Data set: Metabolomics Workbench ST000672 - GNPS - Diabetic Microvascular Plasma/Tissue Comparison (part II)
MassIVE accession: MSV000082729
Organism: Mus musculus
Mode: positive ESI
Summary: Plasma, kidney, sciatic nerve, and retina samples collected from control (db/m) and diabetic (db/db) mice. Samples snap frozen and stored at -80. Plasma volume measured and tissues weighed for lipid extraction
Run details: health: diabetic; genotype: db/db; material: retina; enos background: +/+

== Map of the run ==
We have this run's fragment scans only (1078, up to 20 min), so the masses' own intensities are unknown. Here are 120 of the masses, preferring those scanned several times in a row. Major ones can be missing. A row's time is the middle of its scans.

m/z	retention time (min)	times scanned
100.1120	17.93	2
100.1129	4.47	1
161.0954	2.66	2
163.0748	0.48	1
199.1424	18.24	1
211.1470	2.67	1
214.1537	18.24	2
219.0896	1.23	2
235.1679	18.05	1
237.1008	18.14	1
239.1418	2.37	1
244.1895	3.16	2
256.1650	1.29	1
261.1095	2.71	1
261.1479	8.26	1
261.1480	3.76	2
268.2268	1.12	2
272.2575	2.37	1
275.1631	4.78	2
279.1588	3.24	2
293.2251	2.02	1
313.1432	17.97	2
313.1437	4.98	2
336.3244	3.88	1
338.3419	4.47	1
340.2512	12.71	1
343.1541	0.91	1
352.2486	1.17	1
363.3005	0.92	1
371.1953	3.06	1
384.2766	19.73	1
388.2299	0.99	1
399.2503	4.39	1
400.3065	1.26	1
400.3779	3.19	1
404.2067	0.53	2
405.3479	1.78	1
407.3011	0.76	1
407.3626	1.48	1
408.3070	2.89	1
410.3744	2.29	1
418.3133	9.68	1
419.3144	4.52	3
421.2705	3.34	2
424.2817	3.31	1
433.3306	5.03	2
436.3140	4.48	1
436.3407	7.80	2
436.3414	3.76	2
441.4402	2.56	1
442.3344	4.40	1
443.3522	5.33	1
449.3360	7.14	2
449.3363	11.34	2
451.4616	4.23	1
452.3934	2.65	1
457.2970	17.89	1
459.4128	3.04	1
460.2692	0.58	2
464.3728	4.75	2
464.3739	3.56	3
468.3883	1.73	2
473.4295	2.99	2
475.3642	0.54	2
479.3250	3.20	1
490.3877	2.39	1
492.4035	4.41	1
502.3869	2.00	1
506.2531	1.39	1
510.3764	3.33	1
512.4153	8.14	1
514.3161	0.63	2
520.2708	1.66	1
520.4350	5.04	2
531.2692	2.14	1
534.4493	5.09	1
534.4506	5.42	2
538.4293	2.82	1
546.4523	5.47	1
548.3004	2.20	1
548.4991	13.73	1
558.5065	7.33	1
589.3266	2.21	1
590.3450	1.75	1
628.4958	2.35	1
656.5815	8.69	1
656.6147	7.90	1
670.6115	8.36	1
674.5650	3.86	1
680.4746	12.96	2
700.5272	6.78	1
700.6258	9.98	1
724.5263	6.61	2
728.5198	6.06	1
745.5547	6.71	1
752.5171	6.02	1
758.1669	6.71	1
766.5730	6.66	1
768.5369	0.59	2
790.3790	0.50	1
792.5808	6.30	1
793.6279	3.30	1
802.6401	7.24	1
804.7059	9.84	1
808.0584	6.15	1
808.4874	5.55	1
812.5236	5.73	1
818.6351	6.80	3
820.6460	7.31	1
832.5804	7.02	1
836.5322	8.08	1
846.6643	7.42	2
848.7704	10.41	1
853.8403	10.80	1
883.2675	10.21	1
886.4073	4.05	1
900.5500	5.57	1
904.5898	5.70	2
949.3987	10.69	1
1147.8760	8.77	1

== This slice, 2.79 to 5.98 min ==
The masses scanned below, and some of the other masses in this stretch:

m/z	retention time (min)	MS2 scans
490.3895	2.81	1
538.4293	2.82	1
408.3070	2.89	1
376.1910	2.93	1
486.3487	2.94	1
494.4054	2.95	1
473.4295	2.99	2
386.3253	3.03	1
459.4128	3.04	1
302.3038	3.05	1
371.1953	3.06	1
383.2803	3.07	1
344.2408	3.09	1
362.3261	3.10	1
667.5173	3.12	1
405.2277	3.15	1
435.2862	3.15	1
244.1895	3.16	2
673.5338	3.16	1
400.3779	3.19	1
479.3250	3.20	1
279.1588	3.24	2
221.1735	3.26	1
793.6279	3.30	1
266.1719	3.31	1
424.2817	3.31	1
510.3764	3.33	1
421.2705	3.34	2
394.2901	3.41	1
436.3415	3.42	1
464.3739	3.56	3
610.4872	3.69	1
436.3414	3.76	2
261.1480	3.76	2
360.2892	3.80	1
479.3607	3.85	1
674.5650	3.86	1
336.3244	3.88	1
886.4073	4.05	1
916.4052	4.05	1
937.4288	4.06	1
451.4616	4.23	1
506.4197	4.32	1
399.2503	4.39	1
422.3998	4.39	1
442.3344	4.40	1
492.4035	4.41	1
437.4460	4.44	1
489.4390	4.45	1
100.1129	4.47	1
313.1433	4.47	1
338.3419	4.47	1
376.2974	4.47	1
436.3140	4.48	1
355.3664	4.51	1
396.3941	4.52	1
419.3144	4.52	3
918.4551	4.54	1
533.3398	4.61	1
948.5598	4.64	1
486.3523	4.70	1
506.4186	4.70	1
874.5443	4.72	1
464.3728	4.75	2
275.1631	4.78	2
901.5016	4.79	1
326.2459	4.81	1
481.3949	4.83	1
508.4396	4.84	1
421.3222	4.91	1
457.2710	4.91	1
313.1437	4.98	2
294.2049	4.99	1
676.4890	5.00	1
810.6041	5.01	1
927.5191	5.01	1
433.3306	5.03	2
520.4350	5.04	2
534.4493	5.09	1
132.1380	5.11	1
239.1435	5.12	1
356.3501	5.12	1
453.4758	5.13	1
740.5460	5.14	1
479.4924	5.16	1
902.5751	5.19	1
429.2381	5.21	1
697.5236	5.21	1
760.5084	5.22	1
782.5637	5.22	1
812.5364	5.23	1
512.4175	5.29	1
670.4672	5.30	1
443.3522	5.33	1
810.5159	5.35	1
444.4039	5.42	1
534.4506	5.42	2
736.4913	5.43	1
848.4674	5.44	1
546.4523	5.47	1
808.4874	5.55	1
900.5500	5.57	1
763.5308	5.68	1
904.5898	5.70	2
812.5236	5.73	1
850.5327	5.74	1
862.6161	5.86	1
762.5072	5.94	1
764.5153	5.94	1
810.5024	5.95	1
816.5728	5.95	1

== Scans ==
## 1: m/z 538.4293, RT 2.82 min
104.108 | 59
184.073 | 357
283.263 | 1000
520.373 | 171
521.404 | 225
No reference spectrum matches. Formula: undetermined. Precursor loses NH3 to 521.404. By mass alone: 104.108 C5H14NO+.

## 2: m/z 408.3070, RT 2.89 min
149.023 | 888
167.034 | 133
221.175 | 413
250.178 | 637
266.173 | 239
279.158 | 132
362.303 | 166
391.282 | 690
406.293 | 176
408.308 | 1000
Ion formula C24H42NO4+; adduct and structure open. Confidence 0.99. Likely class: Benzene and substituted derivatives.
Peak assignments: 408.308: C24H42NO4+ precursor; 391.282: C24H39O4+; 362.303: C23H40NO2+; 279.158: C16H23O4+; 266.173: C15H24NO3+; 221.175: C11H25O4+; 167.034: C8H7O4+; 149.023: C8H5O3+

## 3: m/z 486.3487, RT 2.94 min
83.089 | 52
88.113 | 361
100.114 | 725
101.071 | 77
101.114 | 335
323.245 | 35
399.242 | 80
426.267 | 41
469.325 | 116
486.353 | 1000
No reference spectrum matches. Formula: undetermined. Precursor loses NH3 to 469.325. By mass alone: 101.071 C4H9N2O+, 88.113 C5H14N+.

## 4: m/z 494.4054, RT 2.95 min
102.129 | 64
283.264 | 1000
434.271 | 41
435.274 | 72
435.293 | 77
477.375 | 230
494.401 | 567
Ion C26H56NO7+, likely [M+NH4]+ of C26H52O7; structure open.

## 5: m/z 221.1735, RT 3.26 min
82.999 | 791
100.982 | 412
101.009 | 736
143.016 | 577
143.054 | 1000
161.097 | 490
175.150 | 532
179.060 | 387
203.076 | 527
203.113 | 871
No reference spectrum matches. Formula: undetermined.

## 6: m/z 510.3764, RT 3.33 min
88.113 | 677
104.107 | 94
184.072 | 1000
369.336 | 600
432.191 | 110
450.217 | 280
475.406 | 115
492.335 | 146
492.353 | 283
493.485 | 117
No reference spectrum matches. Formula: undetermined. By mass alone: 104.107 C5H14NO+, 88.113 C5H14N+.

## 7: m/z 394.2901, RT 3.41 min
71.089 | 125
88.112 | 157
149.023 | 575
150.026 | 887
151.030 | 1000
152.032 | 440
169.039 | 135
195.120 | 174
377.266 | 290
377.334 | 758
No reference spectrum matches. Formula: undetermined. Precursor loses NH3 to 377.266. By mass alone: 88.112 C5H14N+.

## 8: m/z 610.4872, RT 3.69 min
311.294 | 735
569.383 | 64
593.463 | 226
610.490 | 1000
Ion C32H68NO9+, likely [M+NH4]+ of C32H64O9; structure open. Confidence 0.97.
Candidates for C32H64O9 [M+NH4]+, with the chance of each: CCCCCCCCCCCCCCCCCC(=O)OCCOCCOCCOCCOCCOCCOCCO (0.45); other (0.55)
Peak assignments: 610.490: C32H68NO9+ precursor; 593.463: C32H65O9+; 311.294: C20H39O2+

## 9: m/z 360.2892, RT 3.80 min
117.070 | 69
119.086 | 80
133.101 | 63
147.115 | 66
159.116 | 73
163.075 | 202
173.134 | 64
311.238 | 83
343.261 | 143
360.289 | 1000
Ion formula C23H38NO2+; adduct and structure open. Confidence 0.97.
Peak assignments: 360.289: C23H38NO2+ precursor; 343.261: C23H35O2+; 311.238: C22H31O+; 163.075: C10H11O2+; 159.116: C12H15+; 133.101: C10H13+; 119.086: C9H11+; 117.070: C9H9+

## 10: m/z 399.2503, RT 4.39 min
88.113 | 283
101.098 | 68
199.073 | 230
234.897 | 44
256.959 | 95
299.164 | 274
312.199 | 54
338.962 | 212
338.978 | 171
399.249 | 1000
Ion formula C18H40O7P+; adduct and structure open.

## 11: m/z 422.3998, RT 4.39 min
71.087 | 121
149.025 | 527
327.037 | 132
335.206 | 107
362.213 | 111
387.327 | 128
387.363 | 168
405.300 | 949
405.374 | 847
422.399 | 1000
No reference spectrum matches. Formula: undetermined. Precursor loses NH3 to 405.374, H2O + NH3 to 387.363. By mass alone: 71.087 C5H11+.

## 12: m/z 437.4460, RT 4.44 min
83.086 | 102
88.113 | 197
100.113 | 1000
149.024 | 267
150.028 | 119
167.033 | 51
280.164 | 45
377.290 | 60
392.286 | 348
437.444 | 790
Ion C28H57N2O+, likely [M+H]+ of C28H56N2O; structure open. Confidence 0.95.
Peak assignments: 437.444: C28H57N2O+ precursor; 100.113: C6H14N+; 88.113: C5H14N+; 83.086: C6H11+

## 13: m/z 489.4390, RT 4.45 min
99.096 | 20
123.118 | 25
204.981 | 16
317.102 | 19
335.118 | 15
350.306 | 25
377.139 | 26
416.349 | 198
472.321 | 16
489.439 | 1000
Ion formula probably C31H57N2O2+. This scan alone may not settle the call. Confidence 0.54.
Peak assignments: 489.439: C31H57N2O2+ precursor; 416.349: C27H46NO2+; 350.306: C22H40NO2+

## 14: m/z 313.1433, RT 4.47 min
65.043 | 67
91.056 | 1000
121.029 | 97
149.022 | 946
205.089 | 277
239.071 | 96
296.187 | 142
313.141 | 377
Ion formula probably C19H21O4+. This scan alone may not settle the call. Some main peaks are unassigned, so the spectrum may be mixed.

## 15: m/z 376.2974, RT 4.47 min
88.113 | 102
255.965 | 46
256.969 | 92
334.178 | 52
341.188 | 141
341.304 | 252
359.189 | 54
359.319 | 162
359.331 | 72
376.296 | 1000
Ion formula C22H43KNO+; adduct and structure open. This ion alone may not settle the call.

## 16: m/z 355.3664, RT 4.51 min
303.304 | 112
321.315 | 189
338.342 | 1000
Ion formula probably C22H47N2O+. Confidence 0.81.
Peak assignments: 338.342: C22H44NO+

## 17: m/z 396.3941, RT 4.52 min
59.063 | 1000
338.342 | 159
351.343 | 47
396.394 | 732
Ion formula probably C24H50N3O+. This ion alone may not settle the call.

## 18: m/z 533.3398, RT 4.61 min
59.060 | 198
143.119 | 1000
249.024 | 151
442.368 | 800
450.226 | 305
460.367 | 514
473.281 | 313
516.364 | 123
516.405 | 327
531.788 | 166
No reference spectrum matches. Formula: undetermined. By mass alone: 143.119 C7H15N2O+, 59.060 C2H7N2+.

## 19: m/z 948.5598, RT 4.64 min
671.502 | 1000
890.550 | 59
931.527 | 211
Fragments are those of a phosphatidylinositol. Mass fits PI 42:10, C51H79O13P, as [M+NH4]+.
Peak assignments: 931.527: C51H80O13P+; 890.550: C49H81NO11P+

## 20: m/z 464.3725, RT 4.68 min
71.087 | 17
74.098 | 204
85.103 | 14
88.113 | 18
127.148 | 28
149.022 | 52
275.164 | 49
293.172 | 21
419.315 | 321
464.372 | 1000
Ion formula probably C28H50NO4+. This scan alone may not settle the call. Confidence 0.83.
Peak assignments: 464.372: C28H50NO4+ precursor; 419.315: C26H43O4+; 149.022: C8H5O3+; 127.148: C9H19+; 88.113: C5H14N+

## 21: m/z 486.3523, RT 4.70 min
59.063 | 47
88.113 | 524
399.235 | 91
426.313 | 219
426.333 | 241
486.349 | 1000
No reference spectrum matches. Formula: undetermined. Precursor loses C2H4O2 to 426.333. By mass alone: 88.113 C5H14N+.

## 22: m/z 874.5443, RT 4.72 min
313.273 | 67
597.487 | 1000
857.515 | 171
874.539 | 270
Ion C45H81NO13P+, likely [M+NH4]+ of C45H77O13P; structure open. Confidence 0.97.
Peak assignments: 874.539: C45H81NO13P+ precursor; 857.515: C45H78O13P+; 313.273: C19H37O3+

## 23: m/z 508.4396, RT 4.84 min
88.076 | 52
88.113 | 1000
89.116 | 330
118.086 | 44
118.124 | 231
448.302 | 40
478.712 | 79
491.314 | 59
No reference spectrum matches. Formula: undetermined. By mass alone: 118.124 C6H16NO+, 88.113 C5H14N+, 88.076 C4H10NO+.

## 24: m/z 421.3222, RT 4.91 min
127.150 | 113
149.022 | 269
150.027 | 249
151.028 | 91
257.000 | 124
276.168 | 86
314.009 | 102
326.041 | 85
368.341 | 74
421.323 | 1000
Ion formula probably C26H43O4+. The selected precursor is its M+2 isotope peak.

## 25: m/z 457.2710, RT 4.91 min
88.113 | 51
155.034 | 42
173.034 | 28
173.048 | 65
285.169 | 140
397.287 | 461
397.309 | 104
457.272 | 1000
Tentatively Diisononyl phthalate, CC(C)CCCCCCOC(=O)c1ccccc1C(=O)OCCCCCCC(C)C or a related isomer (C26H42O4, [M+K]+). Confidence 0.67. Likely class: Benzene and substituted derivatives. This ion alone may not settle the call.
Peak assignments: 457.272: C26H42KO4+ precursor; 155.034: C7H7O4+

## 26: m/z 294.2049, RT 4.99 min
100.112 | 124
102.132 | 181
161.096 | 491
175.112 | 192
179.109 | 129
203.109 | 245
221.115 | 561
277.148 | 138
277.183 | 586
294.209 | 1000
Ion C17H28NO3+, likely [M+H]+ of C17H27NO3; structure open.

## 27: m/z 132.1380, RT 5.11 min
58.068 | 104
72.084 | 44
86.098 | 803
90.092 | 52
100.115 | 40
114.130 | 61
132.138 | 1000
Ion formula probably C7H18NO+. This scan alone may not settle the call.

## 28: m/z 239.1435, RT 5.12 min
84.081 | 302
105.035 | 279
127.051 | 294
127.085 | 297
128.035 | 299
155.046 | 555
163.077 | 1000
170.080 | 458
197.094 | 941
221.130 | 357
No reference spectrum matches. Formula: undetermined.

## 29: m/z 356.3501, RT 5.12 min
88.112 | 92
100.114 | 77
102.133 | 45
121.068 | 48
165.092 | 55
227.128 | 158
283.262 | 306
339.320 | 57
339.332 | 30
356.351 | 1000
Ion formula probably C22H46NO2+. This scan alone may not settle the call.

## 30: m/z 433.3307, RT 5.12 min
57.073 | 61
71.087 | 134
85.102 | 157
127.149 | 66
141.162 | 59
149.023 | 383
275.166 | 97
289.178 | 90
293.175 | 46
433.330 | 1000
Ion C27H45O4+, likely [M+H]+ of C27H44O4; structure open. Confidence 1.00.
Peak assignments: 433.330: C27H45O4+ precursor; 293.175: C17H25O4+; 289.178: C18H25O3+; 275.166: C17H23O3+; 149.023: C8H5O3+; 127.149: C9H19+; 85.102: C6H13+

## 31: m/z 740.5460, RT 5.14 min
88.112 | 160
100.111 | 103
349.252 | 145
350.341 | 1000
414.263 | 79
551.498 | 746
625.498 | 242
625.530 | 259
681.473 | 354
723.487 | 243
Level 4: C38H79NO10P+.
Peak assignments: 681.473: C35H70O10P+; 625.498: C37H70O5P+; 414.263: C18H41NO7P+; 350.341: C23H44NO+; 100.111: C6H14N+; 88.112: C5H14N+

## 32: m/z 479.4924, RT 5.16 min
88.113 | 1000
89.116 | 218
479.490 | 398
Ion formula C31H63N2O+; adduct and structure open. Confidence 0.94. Likely class: Fatty Acyls.
Peak assignments: 479.490: C31H63N2O+ precursor; 88.113: C5H14N+

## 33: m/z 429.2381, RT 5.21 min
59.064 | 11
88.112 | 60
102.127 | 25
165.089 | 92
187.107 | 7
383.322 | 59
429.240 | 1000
Reads as siloxane background ion. This scan alone may not settle the call. Confidence 0.93.

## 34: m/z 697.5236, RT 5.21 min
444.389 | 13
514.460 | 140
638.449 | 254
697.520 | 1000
Ion formula C37H75N2NaO6P+; adduct and structure open. Confidence 0.95.
Peak assignments: 697.520: C37H75N2NaO6P+ precursor; 638.449: C34H66NNaO6P+

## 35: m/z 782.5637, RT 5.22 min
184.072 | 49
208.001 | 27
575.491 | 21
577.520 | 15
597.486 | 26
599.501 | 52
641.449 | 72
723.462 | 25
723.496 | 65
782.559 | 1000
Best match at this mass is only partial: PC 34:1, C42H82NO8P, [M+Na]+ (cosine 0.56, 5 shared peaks). Formula: undetermined.

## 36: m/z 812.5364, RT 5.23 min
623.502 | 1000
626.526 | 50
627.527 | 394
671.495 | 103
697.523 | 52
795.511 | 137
Ion C44H79NO10P+, likely [M+NH4]+ of C44H75O10P; structure open. Confidence 0.97.
Peak assignments: 795.511: C44H76O10P+; 626.526: C37H73NO4P+

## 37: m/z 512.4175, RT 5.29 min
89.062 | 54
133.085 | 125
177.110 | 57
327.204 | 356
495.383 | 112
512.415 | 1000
Ion formula probably C26H58NO8+. This scan alone may not settle the call.

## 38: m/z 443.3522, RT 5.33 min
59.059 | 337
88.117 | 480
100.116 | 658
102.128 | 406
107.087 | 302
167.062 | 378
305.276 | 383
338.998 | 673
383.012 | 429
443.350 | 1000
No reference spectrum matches. Formula: undetermined. By mass alone: 102.128 C6H16N+, 59.059 C2H7N2+.

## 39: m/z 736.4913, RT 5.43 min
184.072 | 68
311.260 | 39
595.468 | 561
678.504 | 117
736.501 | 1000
Formula only (level 4): ion C41H71NO8P+; adduct uncertain.
Peak assignments: 311.260: C19H35O3+

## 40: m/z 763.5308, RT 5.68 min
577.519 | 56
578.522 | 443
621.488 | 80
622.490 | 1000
Ion formula probably C40H77NO10P+. The selected precursor is its M+1 isotope peak.

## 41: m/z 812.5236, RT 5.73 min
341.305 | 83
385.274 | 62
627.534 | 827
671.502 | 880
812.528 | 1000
[M+H]+ of PE 42:10, C47H74NO8P (rule-based lipid annotation).
Peak assignments: 812.528: C47H75NO8P+ precursor; 627.534: C41H71O4+; 341.305: C21H41O3+

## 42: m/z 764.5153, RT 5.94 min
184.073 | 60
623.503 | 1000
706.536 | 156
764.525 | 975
Ion formula C43H75NO8P+; adduct and structure open. Confidence 0.99.
Peak assignments: 764.525: C43H75NO8P+ precursor; 623.503: C41H67O4+; 184.073: C5H15NO4P+

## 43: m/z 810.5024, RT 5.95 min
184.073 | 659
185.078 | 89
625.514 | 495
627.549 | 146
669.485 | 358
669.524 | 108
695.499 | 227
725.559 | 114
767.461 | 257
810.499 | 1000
Ion formula probably C45H74NNaO8P+. This ion alone may not settle the call. Confidence 0.87.
Peak assignments: 810.499: C45H74NNaO8P+ precursor; 767.461: C43H69NaO8P+; 695.499: C40H72O7P+; 669.485: C43H66NaO4+; 627.549: C43H72NaO+

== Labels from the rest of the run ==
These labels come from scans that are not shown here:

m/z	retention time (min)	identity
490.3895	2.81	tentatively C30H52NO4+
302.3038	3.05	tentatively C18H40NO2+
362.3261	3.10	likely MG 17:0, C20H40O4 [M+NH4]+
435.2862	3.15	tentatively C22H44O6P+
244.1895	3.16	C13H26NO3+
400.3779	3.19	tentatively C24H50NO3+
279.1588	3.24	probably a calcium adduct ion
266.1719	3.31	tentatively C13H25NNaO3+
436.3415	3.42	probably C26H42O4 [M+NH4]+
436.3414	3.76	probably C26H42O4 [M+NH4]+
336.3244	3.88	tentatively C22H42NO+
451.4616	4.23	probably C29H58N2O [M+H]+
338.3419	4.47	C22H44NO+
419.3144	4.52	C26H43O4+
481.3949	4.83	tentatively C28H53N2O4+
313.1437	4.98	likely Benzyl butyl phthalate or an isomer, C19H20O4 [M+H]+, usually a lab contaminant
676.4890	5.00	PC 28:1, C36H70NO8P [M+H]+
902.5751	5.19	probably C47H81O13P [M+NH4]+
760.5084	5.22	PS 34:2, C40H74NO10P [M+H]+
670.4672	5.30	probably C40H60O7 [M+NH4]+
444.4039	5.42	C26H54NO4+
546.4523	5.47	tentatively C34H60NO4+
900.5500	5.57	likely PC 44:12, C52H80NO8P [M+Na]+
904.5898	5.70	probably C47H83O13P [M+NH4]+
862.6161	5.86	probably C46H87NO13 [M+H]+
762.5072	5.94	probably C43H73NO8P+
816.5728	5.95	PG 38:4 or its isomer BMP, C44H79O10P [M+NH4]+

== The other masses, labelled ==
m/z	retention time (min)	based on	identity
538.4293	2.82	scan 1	no label
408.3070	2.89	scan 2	C24H42NO4+
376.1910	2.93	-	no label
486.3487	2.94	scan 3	no label
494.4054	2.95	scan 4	probably C26H52O7 [M+NH4]+
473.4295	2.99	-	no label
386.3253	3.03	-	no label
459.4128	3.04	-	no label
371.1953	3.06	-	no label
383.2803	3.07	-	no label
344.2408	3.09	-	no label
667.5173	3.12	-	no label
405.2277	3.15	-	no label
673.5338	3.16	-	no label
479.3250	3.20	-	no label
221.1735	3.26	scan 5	no label
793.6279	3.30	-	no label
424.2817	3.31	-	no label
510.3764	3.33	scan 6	no label
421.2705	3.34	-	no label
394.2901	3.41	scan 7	no label
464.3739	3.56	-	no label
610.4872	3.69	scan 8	probably C32H64O9 [M+NH4]+
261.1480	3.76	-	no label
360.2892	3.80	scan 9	C23H38NO2+
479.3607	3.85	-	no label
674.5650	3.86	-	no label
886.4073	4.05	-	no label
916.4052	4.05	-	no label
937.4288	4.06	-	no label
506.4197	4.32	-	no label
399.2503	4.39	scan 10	probably C18H40O7P+
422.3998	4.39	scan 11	no label
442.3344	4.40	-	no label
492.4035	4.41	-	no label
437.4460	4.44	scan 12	probably C28H56N2O [M+H]+
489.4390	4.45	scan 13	tentatively C31H57N2O2+
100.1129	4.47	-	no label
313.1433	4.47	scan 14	tentatively C19H21O4+ (the spectrum may be mixed)
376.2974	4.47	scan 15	probably C22H43KNO+
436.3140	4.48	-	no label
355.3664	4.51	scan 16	tentatively C22H47N2O+
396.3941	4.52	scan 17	tentatively C24H50N3O+
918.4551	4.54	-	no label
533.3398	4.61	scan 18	no label
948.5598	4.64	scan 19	PI 42:10, C51H79O13P [M+NH4]+
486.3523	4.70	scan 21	no label
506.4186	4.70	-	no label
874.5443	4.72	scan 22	probably C45H77O13P [M+NH4]+
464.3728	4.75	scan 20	tentatively C28H50NO4+
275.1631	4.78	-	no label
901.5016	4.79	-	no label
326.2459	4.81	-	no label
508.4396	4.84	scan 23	no label
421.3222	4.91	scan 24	perhaps an isotope peak of C26H43O4+
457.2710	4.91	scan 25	tentatively Diisononyl phthalate or an isomer, C26H42O4 [M+K]+, usually a lab contaminant
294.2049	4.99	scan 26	probably C17H27NO3 [M+H]+
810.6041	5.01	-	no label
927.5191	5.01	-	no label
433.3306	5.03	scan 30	probably C27H44O4 [M+H]+
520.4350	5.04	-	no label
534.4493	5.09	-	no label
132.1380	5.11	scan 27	tentatively C7H18NO+
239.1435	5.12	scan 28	no label
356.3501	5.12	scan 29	tentatively C22H46NO2+
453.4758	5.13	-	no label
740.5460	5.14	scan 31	C38H79NO10P+
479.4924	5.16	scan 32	C31H63N2O+
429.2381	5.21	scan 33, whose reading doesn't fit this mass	no label
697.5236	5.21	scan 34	C37H75N2NaO6P+
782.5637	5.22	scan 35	no label
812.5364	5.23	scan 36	probably C44H75O10P [M+NH4]+
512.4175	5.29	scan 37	tentatively C26H58NO8+
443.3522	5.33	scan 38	no label
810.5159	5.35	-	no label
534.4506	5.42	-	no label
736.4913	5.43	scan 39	C41H71NO8P+
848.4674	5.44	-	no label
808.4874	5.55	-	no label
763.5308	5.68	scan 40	perhaps an isotope peak of C40H77NO10P+
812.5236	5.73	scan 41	PE 42:10, C47H74NO8P [M+H]+
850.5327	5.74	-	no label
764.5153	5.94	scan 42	C43H75NO8P+
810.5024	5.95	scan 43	tentatively C45H74NNaO8P+